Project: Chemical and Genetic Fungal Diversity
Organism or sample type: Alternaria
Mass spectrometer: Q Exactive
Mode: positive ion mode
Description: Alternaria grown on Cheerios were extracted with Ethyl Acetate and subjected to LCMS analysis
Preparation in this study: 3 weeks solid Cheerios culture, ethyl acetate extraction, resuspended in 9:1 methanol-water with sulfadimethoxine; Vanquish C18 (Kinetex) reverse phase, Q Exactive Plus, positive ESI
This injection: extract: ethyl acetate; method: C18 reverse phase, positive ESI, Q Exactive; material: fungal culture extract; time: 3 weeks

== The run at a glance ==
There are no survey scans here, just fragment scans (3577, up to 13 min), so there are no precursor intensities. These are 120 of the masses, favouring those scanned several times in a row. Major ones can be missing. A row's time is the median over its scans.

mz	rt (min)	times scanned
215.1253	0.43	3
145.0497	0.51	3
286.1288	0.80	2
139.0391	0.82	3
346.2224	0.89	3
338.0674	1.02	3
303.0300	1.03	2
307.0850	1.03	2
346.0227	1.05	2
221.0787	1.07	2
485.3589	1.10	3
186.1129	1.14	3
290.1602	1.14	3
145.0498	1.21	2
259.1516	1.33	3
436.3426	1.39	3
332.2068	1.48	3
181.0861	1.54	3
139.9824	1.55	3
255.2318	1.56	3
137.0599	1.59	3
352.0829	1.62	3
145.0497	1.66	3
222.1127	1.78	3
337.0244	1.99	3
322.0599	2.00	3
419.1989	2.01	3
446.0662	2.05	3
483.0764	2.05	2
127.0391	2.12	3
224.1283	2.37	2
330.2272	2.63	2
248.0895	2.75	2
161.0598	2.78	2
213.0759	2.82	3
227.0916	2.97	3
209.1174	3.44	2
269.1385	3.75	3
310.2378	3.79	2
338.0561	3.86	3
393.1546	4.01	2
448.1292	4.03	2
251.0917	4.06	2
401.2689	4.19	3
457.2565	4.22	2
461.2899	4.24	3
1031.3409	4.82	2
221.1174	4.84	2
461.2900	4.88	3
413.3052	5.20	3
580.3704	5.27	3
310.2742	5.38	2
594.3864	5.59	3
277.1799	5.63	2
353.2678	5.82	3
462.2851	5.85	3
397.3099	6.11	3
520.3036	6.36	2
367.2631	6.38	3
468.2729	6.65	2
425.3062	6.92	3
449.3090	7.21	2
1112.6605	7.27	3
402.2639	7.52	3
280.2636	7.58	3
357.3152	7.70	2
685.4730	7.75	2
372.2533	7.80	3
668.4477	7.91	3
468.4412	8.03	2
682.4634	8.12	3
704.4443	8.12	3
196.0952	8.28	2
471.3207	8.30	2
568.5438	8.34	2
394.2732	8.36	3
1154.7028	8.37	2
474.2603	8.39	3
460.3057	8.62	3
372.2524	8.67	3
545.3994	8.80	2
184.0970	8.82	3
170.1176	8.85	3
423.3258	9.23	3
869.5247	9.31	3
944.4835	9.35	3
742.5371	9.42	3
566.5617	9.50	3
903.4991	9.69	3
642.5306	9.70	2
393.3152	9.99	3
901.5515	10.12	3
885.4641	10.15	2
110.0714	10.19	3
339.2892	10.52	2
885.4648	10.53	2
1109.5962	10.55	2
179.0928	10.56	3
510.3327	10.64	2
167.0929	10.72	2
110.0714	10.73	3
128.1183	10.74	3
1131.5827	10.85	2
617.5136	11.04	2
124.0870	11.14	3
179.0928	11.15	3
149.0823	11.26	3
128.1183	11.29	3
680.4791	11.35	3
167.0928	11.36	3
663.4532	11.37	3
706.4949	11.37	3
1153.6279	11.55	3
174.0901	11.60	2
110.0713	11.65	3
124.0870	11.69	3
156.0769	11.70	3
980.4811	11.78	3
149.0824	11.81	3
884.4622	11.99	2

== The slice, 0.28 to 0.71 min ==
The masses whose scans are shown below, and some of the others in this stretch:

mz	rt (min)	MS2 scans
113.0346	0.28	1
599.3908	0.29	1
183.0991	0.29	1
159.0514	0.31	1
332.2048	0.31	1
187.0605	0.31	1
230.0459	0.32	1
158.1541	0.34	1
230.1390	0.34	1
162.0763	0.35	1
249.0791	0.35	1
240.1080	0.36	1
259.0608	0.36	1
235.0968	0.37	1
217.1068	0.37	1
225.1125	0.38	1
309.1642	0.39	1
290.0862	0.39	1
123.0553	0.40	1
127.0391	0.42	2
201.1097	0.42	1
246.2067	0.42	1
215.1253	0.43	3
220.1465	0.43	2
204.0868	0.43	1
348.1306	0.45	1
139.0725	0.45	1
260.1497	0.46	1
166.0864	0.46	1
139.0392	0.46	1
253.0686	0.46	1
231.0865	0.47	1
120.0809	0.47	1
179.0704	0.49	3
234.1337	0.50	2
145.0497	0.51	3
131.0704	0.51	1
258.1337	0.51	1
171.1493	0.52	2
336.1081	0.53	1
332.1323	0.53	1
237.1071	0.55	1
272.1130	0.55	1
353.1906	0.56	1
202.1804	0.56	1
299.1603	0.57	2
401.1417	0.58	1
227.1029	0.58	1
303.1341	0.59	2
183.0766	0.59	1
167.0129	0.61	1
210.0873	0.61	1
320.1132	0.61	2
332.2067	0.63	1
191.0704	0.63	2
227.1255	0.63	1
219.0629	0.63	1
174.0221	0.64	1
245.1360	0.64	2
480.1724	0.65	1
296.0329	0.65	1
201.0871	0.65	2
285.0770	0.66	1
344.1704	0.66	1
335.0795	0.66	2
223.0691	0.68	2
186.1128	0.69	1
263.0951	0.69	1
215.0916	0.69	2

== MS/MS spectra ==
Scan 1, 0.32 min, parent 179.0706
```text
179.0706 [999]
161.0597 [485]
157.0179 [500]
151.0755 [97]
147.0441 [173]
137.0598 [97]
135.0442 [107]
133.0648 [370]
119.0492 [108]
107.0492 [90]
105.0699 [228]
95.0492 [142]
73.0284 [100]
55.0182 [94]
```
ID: Ion C10H11O3+, likely [M+H]+ of C10H10O3; structure open. (p = 0.81).
Peak assignments:
  179.0706 = C10H11O3+ (precursor)
  161.0597 = C10H9O2+
  151.0755 = C9H11O2+
  147.0441 = C9H7O2+
  137.0598 = C8H9O2+
  135.0442 = C8H7O2+
  133.0648 = C9H9O+
  119.0492 = C8H7O+
  107.0492 = C7H7O+
  105.0699 = C8H9+
  95.0492 = C6H7O+
  73.0284 = C3H5O2+
  55.0182 = C3H3O+

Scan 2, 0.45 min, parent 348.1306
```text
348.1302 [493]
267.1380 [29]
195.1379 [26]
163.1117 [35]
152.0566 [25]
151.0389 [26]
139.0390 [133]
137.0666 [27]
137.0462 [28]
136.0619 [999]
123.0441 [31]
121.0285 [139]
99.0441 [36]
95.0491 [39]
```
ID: Ion C15H18N5O5+, likely [M+H]+ of C15H17N5O5; structure open. (p = 0.84).
Peak assignments:
  348.1302 = C15H18N5O5+ (precursor)
  139.0390 = C7H7O3+
  136.0619 = C5H6N5+
  121.0285 = C7H5O2+

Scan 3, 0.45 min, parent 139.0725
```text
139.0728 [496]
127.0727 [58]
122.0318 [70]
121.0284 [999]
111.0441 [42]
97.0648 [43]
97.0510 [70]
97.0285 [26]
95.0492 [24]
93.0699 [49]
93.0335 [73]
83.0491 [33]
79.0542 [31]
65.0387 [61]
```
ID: Low-mass fragments fit 97.0510 C3H5N4+, 93.0335 C6H5O+, 65.0387 C5H5+. No formula scored well. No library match.

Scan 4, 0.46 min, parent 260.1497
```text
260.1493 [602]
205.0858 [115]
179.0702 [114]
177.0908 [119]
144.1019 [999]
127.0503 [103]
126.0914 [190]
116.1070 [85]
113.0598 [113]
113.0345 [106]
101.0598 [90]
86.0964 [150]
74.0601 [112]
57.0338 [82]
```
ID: Tentative composition C12H22NO5+. (p = 0.60).
Peak assignments:
  260.1493 = C12H22NO5+ (precursor)
  179.0702 = C10H11O3+
  177.0908 = C11H13O2+
  144.1019 = C7H14NO2+
  126.0914 = C7H12NO+
  116.1070 = C6H14NO+
  113.0598 = C6H9O2+
  101.0598 = C5H9O2+
  86.0964 = C5H12N+
  74.0601 = C3H8NO+
  57.0338 = C3H5O+

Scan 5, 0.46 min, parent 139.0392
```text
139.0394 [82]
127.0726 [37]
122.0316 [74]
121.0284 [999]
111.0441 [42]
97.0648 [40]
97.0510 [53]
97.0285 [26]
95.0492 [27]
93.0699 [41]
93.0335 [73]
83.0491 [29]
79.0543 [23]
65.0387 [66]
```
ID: Ion formula C7H7O3+; adduct and structure open. (p = 1.00).
Peak assignments:
  139.0394 = C7H7O3+ (precursor)
  121.0284 = C7H5O2+
  111.0441 = C6H7O2+
  93.0335 = C6H5O+
  65.0387 = C5H5+

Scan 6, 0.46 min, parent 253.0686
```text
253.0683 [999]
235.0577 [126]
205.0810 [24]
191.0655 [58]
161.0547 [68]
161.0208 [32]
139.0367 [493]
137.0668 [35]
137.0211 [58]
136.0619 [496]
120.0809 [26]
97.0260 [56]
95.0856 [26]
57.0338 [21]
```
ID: Ion C10H14NaO6+, likely [M+Na]+ of C10H14O6; structure open. (p = 0.95).
Peak assignments:
  253.0683 = C10H14NaO6+ (precursor)
  235.0577 = C10H12NaO5+
  161.0208 = C7H6NaO3+
  139.0367 = C5H8NaO3+
  137.0211 = C5H6NaO3+
  97.0260 = C3H6NaO2+
  95.0856 = C7H11+
  57.0338 = C3H5O+

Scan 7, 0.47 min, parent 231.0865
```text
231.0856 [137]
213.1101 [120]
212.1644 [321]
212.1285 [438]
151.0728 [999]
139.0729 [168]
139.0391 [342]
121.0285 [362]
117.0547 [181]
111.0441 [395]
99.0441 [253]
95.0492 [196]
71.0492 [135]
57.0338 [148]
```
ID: Elutes with scan 6, and together they fit one molecule, C10H14O6, as [M+Na]+ there and [M+H]+ here. The ion is then C10H15O6+.

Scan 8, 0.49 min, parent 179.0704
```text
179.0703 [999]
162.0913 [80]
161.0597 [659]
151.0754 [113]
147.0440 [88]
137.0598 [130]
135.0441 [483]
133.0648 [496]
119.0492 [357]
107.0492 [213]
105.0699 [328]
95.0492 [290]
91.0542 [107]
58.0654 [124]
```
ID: Ion formula C10H11O3+; adduct and structure open. (p = 1.00).
Peak assignments:
  179.0703 = C10H11O3+ (precursor)
  161.0597 = C10H9O2+
  151.0754 = C9H11O2+
  147.0440 = C9H7O2+
  137.0598 = C8H9O2+
  135.0441 = C8H7O2+
  133.0648 = C9H9O+
  119.0492 = C8H7O+
  107.0492 = C7H7O+
  105.0699 = C8H9+
  95.0492 = C6H7O+
  91.0542 = C7H7+

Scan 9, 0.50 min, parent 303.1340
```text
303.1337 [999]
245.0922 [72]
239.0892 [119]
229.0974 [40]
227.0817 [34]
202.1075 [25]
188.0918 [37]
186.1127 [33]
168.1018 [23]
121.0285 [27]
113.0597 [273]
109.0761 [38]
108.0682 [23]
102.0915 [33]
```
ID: Ion C16H19N2O4+, likely [M+H]+ of C16H18N2O4; structure open. (p = 0.79).
Peak assignments:
  303.1337 = C16H19N2O4+ (precursor)
  245.0922 = C13H13N2O3+
  229.0974 = C13H13N2O2+
  227.0817 = C13H11N2O2+
  188.0918 = C8H14NO4+
  168.1018 = C9H14NO2+
  121.0285 = C7H5O2+
  113.0597 = C6H9O2+
  109.0761 = C6H9N2+
  102.0915 = C5H12NO+

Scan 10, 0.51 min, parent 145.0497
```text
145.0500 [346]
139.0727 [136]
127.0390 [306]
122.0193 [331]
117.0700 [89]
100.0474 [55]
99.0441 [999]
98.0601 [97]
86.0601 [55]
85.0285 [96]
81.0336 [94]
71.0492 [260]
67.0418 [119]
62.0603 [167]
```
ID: Ion formula C6H9O4+; adduct and structure open. (p = 1.00).
Peak assignments:
  145.0500 = C6H9O4+ (precursor)
  127.0390 = C6H7O3+
  99.0441 = C5H7O2+
  85.0285 = C4H5O2+
  81.0336 = C5H5O+
  71.0492 = C4H7O+

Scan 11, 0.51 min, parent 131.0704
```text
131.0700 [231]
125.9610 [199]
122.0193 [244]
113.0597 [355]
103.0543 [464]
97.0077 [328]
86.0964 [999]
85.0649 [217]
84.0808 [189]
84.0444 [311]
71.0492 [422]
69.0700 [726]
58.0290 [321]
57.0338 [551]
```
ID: Losses from the precursor: H2O to 113.0597, CH2O2 to 85.0649, C2H4O2 to 71.0492. Low-mass fragments fit 113.0597 C6H9O2+, 85.0649 C5H9O+, 84.0444 C4H6NO+, 71.0492 C4H7O+, 69.0700 C5H9+, 58.0290 C2H4NO+, 57.0338 C3H5O+. Possible markers: 84.0444 (glutamate or glutamine fragment). No formula scored well. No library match.

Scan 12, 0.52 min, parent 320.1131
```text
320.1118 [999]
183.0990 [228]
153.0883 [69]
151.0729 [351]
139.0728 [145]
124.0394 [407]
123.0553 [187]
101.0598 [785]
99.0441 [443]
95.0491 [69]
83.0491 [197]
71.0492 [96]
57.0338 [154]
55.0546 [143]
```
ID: Ion formula C16H18NO6+; adduct and structure open. This scan alone may not settle the call. (p = 0.96).
Peak assignments:
  320.1118 = C16H18NO6+ (precursor)
  124.0394 = C6H6NO2+
  101.0598 = C5H9O2+
  99.0441 = C5H7O2+
  95.0491 = C6H7O+
  83.0491 = C5H7O+
  71.0492 = C4H7O+
  57.0338 = C3H5O+
  55.0546 = C4H7+

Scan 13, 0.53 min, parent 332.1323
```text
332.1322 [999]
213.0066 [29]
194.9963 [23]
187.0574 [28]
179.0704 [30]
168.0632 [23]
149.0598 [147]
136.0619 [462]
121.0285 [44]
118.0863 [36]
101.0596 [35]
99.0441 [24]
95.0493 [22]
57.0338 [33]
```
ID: Low-mass fragments fit 136.0619 C5H6N5+, 118.0863 C5H12NO2+, 101.0596 C5H9O2+, 99.0441 C5H7O2+, 57.0338 C3H5O+. Possible markers: 136.0619 (protonated adenine). No formula scored well. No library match.

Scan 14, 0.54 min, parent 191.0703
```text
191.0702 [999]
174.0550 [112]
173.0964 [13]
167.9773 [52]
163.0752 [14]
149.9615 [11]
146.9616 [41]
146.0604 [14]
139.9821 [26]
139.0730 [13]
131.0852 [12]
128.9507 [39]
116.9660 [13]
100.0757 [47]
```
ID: Tentative composition C11H11O3+.

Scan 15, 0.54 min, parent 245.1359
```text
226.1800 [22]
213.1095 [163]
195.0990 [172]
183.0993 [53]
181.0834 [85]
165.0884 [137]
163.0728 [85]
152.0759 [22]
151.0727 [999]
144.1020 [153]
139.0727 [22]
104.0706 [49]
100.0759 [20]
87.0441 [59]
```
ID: Tentative composition C8H17N6O3+. This scan alone may not settle the call. (p = 0.68).
Structure candidates for C8H16N6O3 [M+H]+, most likely first:
  COCNc1nc(NCO)nc(NCOC)n1, p=0.25
  COCN(COC)c1nc(N)nc(NCO)n1, p=0.11
  something else, p=0.64
Peak assignments:
  213.1095 = C7H13N6O2+
  195.0990 = C7H11N6O+
  183.0993 = C6H11N6O+
  181.0834 = C6H9N6O+
  165.0884 = C6H9N6+
  163.0728 = C6H7N6+
  104.0706 = C4H10NO2+
  87.0441 = C4H7O2+

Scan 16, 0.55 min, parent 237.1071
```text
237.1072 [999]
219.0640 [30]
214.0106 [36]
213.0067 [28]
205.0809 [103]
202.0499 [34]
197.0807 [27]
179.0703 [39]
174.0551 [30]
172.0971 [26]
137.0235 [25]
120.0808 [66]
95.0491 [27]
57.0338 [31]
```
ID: Losses from the precursor: CH4O to 205.0809. Low-mass fragments fit 172.0971 C8H14NO3+, 120.0808 C8H10N+, 95.0491 C6H7O+, 57.0338 C3H5O+. Possible markers: 120.0808 (phenylalanine immonium). No formula scored well. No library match.

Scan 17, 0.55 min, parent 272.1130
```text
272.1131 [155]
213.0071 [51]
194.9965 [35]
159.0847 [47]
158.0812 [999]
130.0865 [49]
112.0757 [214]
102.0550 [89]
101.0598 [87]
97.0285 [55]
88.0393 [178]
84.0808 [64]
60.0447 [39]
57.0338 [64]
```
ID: Tentative composition C12H18NO6+. (p = 0.81).
Peak assignments:
  272.1131 = C12H18NO6+ (precursor)
  158.0812 = C7H12NO3+
  130.0865 = C6H12NO2+
  112.0757 = C6H10NO+
  102.0550 = C4H8NO2+
  101.0598 = C5H9O2+
  97.0285 = C5H5O2+
  88.0393 = C3H6NO2+
  84.0808 = C5H10N+
  57.0338 = C3H5O+

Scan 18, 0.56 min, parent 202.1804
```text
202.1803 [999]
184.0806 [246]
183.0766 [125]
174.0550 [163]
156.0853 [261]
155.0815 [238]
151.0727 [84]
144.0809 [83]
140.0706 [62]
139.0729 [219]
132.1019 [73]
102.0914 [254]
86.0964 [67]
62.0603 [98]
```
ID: Tentative composition C11H24NO2+.

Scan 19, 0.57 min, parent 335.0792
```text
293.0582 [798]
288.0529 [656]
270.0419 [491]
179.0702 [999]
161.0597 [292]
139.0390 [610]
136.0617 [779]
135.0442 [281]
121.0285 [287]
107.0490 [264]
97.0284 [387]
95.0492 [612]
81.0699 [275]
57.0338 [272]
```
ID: Likely metal adduct ion. (p = 0.52)

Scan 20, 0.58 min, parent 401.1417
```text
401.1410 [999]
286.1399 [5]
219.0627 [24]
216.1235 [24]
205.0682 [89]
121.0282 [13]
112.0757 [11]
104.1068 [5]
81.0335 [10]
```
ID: Low-mass fragments fit 112.0757 C6H10NO+, 104.1068 C5H14NO+, 81.0335 C5H5O+. No formula scored well. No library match.

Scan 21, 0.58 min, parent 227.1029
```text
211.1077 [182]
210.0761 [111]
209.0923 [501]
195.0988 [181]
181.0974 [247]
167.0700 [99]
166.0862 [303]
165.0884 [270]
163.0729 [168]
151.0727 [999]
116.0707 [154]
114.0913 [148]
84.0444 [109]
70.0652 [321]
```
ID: Ion C10H15N2O4+, likely [M+H]+ of C10H14N2O4; structure open. (p = 0.83). Likely class: Carboxylic acids and derivatives.
Structure candidates for C10H14N2O4 [M+H]+, most likely first:
  PyroGlu-Pro, O=C1CCC(C(=O)N2CCCC2C(=O)O)N1, p=0.10
  Cyclo(Pro-Glu), O=C(O)CCC1NC(=O)C2CCCN2C1=O, p=0.04
  something else, p=0.86
Peak assignments:
  210.0761 = C10H12NO4+
  209.0923 = C10H13N2O3+
  181.0974 = C9H13N2O2+
  167.0700 = C9H11O3+
  166.0862 = C9H12NO2+
  116.0707 = C5H10NO2+
  114.0913 = C6H12NO+
  84.0444 = C4H6NO+
  70.0652 = C4H8N+

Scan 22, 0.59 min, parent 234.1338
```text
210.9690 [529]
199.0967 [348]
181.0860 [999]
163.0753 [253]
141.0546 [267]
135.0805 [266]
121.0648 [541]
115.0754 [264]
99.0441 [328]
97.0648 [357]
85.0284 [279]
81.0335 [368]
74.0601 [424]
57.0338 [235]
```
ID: Ion formula C10H20NO5+; adduct and structure open. (p = 1.00).
Peak assignments:
  199.0967 = C10H15O4+
  181.0860 = C10H13O3+
  163.0753 = C10H11O2+
  141.0546 = C7H9O3+
  135.0805 = C9H11O+
  121.0648 = C8H9O+
  115.0754 = C6H11O2+
  99.0441 = C5H7O2+
  97.0648 = C6H9O+
  85.0284 = C4H5O2+
  81.0335 = C5H5O+
  57.0338 = C3H5O+

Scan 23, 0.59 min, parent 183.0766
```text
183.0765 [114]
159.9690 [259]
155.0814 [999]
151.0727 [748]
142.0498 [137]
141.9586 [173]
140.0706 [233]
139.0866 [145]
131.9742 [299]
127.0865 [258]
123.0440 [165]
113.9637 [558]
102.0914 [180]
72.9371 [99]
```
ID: Tentatively 4-(3-methyl-2,5-dioxoimidazolidin-1-yl)butanoic acid, CN1CC(=O)N(CCCC(=O)O)C1=O or a related isomer (C8H12N2O4, [M+H-H2O]+).

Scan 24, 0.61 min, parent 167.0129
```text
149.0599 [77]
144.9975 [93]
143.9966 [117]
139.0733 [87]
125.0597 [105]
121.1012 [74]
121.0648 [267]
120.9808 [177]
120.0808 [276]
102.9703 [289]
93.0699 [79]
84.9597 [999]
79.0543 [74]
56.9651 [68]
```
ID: Reads as calcium adduct ion (CaC5H7N2O2+). This scan alone may not settle the call. (p = 0.84)

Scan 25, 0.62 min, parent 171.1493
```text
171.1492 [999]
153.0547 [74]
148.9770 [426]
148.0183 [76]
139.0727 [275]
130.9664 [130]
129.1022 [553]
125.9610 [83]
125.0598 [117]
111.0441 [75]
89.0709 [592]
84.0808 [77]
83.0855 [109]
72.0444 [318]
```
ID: Ion C9H19N2O+, likely [M+H]+ of C9H18N2O; structure open. (p = 0.81).
Structure candidates for C9H18N2O [M+H]+, most likely first:
  3-Cyclohexyl-1,1-dimethylurea, CN(C)C(=O)NC1CCCCC1, p=0.18
  something else, p=0.82
Peak assignments:
  171.1492 = C9H19N2O+ (precursor)
  129.1022 = C6H13N2O+
  89.0709 = C3H9N2O+
  84.0808 = C5H10N+
  83.0855 = C6H11+
  72.0444 = C3H6NO+

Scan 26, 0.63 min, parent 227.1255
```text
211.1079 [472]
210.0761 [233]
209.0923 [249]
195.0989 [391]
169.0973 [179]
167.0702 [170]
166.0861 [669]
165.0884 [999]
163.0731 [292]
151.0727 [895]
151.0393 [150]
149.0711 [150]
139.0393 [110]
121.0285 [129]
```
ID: Ion formula C10H20NaO4+; adduct and structure open. Another ion of the same compound would help confirm this.

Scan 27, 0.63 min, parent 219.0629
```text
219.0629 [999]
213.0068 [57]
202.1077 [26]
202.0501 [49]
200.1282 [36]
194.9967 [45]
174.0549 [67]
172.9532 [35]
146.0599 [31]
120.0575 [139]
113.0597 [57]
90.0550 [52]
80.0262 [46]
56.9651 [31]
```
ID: Tentative composition C10H12NaO4+. This scan alone may not settle the call.

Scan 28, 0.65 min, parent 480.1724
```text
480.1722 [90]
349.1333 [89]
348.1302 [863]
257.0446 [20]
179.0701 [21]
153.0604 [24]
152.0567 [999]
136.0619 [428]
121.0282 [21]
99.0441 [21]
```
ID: Losses from the precursor: C5H8O4 to 348.1302. Low-mass fragments fit 136.0619 C5H6N5+. Possible markers: 136.0619 (protonated adenine). Formula candidates: C20H26N5O9+ 0.19. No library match.

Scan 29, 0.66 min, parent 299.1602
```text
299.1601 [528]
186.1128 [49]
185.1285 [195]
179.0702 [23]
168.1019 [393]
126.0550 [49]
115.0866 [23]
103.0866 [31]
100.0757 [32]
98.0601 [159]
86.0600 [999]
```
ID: Tentative composition C14H23N2O5+. (p = 0.71).
Peak assignments:
  299.1601 = C14H23N2O5+ (precursor)
  186.1128 = C9H16NO3+
  185.1285 = C9H17N2O2+
  168.1019 = C9H14NO2+
  126.0550 = C6H8NO2+
  98.0601 = C5H8NO+
  86.0600 = C4H8NO+

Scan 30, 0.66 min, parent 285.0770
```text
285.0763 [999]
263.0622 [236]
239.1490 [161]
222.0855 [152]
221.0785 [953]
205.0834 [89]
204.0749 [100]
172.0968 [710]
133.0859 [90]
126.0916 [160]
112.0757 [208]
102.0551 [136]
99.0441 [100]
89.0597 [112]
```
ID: Low-mass fragments fit 133.0859 C6H13O3+, 126.0916 C7H12NO+, 112.0757 C6H10NO+, 102.0551 C4H8NO2+, 99.0441 C5H7O2+, 89.0597 C4H9O2+. No formula scored well. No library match.

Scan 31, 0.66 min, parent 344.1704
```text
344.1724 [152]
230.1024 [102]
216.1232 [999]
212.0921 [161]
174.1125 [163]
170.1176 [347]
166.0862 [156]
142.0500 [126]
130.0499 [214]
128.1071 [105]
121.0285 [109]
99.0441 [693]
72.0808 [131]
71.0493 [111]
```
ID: Ion C16H26NO7+, likely [M+H]+ of C16H25NO7; structure open. (p = 0.83).
Peak assignments:
  344.1724 = C16H26NO7+ (precursor)
  230.1024 = C10H16NO5+
  216.1232 = C10H18NO4+
  212.0921 = C10H14NO4+
  174.1125 = C8H16NO3+
  170.1176 = C9H16NO2+
  166.0862 = C9H12NO2+
  142.0500 = C6H8NO3+
  130.0499 = C5H8NO3+
  128.1071 = C7H14NO+
  121.0285 = C7H5O2+
  99.0441 = C5H7O2+
  72.0808 = C4H10N+
  71.0493 = C4H7O+

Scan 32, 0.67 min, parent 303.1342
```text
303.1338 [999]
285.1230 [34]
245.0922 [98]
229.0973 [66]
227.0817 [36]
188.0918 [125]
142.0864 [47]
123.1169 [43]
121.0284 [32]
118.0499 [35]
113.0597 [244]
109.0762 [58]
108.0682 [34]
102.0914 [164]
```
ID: Ion C16H19N2O4+, likely [M+H]+ of C16H18N2O4; structure open. (p = 0.81).
Peak assignments:
  303.1338 = C16H19N2O4+ (precursor)
  285.1230 = C16H17N2O3+
  245.0922 = C13H13N2O3+
  229.0973 = C13H13N2O2+
  227.0817 = C13H11N2O2+
  188.0918 = C8H14NO4+
  142.0864 = C7H12NO2+
  123.1169 = C9H15+
  121.0284 = C7H5O2+
  118.0499 = C4H8NO3+
  113.0597 = C6H9O2+
  109.0762 = C6H9N2+
  108.0682 = C6H8N2+•
  102.0914 = C5H12NO+

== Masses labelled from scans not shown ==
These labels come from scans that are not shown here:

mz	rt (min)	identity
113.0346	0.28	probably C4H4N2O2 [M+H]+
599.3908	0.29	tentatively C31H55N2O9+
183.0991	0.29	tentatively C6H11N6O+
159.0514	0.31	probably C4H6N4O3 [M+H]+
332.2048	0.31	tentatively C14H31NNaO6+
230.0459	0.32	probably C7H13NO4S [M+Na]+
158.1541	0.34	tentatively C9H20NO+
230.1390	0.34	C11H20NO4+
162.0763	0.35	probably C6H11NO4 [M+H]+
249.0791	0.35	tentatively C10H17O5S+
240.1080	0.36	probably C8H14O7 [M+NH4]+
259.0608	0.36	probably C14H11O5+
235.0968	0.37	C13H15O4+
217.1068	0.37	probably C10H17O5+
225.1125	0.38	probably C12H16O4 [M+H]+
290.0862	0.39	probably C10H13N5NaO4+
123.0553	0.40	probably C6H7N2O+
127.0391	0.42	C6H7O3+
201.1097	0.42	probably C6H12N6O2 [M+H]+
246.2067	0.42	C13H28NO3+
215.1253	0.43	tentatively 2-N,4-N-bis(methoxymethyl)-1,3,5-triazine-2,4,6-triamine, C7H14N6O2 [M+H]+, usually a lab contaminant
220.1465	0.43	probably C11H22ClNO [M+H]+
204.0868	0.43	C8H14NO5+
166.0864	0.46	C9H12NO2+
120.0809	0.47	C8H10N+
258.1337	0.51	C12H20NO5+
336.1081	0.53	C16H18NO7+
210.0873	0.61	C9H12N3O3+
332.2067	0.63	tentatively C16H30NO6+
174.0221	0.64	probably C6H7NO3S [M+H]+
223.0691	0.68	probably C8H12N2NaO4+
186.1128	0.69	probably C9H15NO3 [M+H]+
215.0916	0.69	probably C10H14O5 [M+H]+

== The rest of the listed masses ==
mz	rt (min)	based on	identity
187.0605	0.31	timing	probably [M+H-2H2O]+ of the molecule that gives 240.1080 (C8H14O7)
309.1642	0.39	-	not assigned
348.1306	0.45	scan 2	probably C15H17N5O5 [M+H]+
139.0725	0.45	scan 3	not assigned
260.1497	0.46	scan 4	tentatively C12H22NO5+
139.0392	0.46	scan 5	C7H7O3+
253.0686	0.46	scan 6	probably C10H14O6 [M+Na]+
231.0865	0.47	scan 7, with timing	probably [M+H]+ of the molecule that gives 253.0686 (C10H14O6)
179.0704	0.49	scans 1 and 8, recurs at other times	probably C10H10O3 [M+H]+ (perhaps background, or a peak's tail)
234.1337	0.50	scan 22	C10H20NO5+
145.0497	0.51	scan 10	C6H9O4+
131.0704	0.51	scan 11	not assigned
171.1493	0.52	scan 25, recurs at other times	probably C9H18N2O [M+H]+ (perhaps background, or a peak's tail)
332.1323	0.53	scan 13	not assigned
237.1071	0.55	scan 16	not assigned
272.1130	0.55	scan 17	tentatively C12H18NO6+
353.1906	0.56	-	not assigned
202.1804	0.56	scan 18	tentatively C11H24NO2+
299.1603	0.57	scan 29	tentatively C14H23N2O5+
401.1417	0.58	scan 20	not assigned
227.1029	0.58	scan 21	probably C10H14N2O4 [M+H]+
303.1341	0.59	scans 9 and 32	probably C16H18N2O4 [M+H]+
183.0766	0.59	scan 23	tentatively 4-(3-methyl-2,5-dioxoimidazolidin-1-yl)butanoic acid or an isomer, C8H12N2O4 [M+H-H2O]+
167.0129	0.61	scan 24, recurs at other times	probably a calcium adduct ion (perhaps background, or a peak's tail)
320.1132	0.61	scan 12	probably C16H18NO6+
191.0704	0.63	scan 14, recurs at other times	tentatively C11H11O3+ (perhaps background, or a peak's tail)
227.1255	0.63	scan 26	probably C10H20NaO4+
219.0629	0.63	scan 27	tentatively C10H12NaO4+
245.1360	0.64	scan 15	tentatively C8H17N6O3+
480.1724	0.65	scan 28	not assigned
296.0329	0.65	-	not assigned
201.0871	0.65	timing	probably [M+H]+ of the molecule that gives 183.0766 (C8H12N2O4)
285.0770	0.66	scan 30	not assigned
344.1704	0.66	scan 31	probably C16H25NO7 [M+H]+
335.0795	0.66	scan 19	probably a metal adduct ion
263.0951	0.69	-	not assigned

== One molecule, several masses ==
- At 0.36 min, 2 masses probably come from one molecule, C8H14O7: 240.1080 [M+NH4]+ and 187.0605 [M+H-2H2O]+.
- At 0.46 min, 2 masses probably come from one molecule, C10H14O6: 253.0686 [M+Na]+ and 231.0865 [M+H]+.
- At 0.59 min, 2 masses probably come from one molecule, tentatively 4-(3-methyl-2,5-dioxoimidazolidin-1-yl)butanoic acid or an isomer (C8H12N2O4): 183.0766 [M+H-H2O]+ and 201.0871 [M+H]+.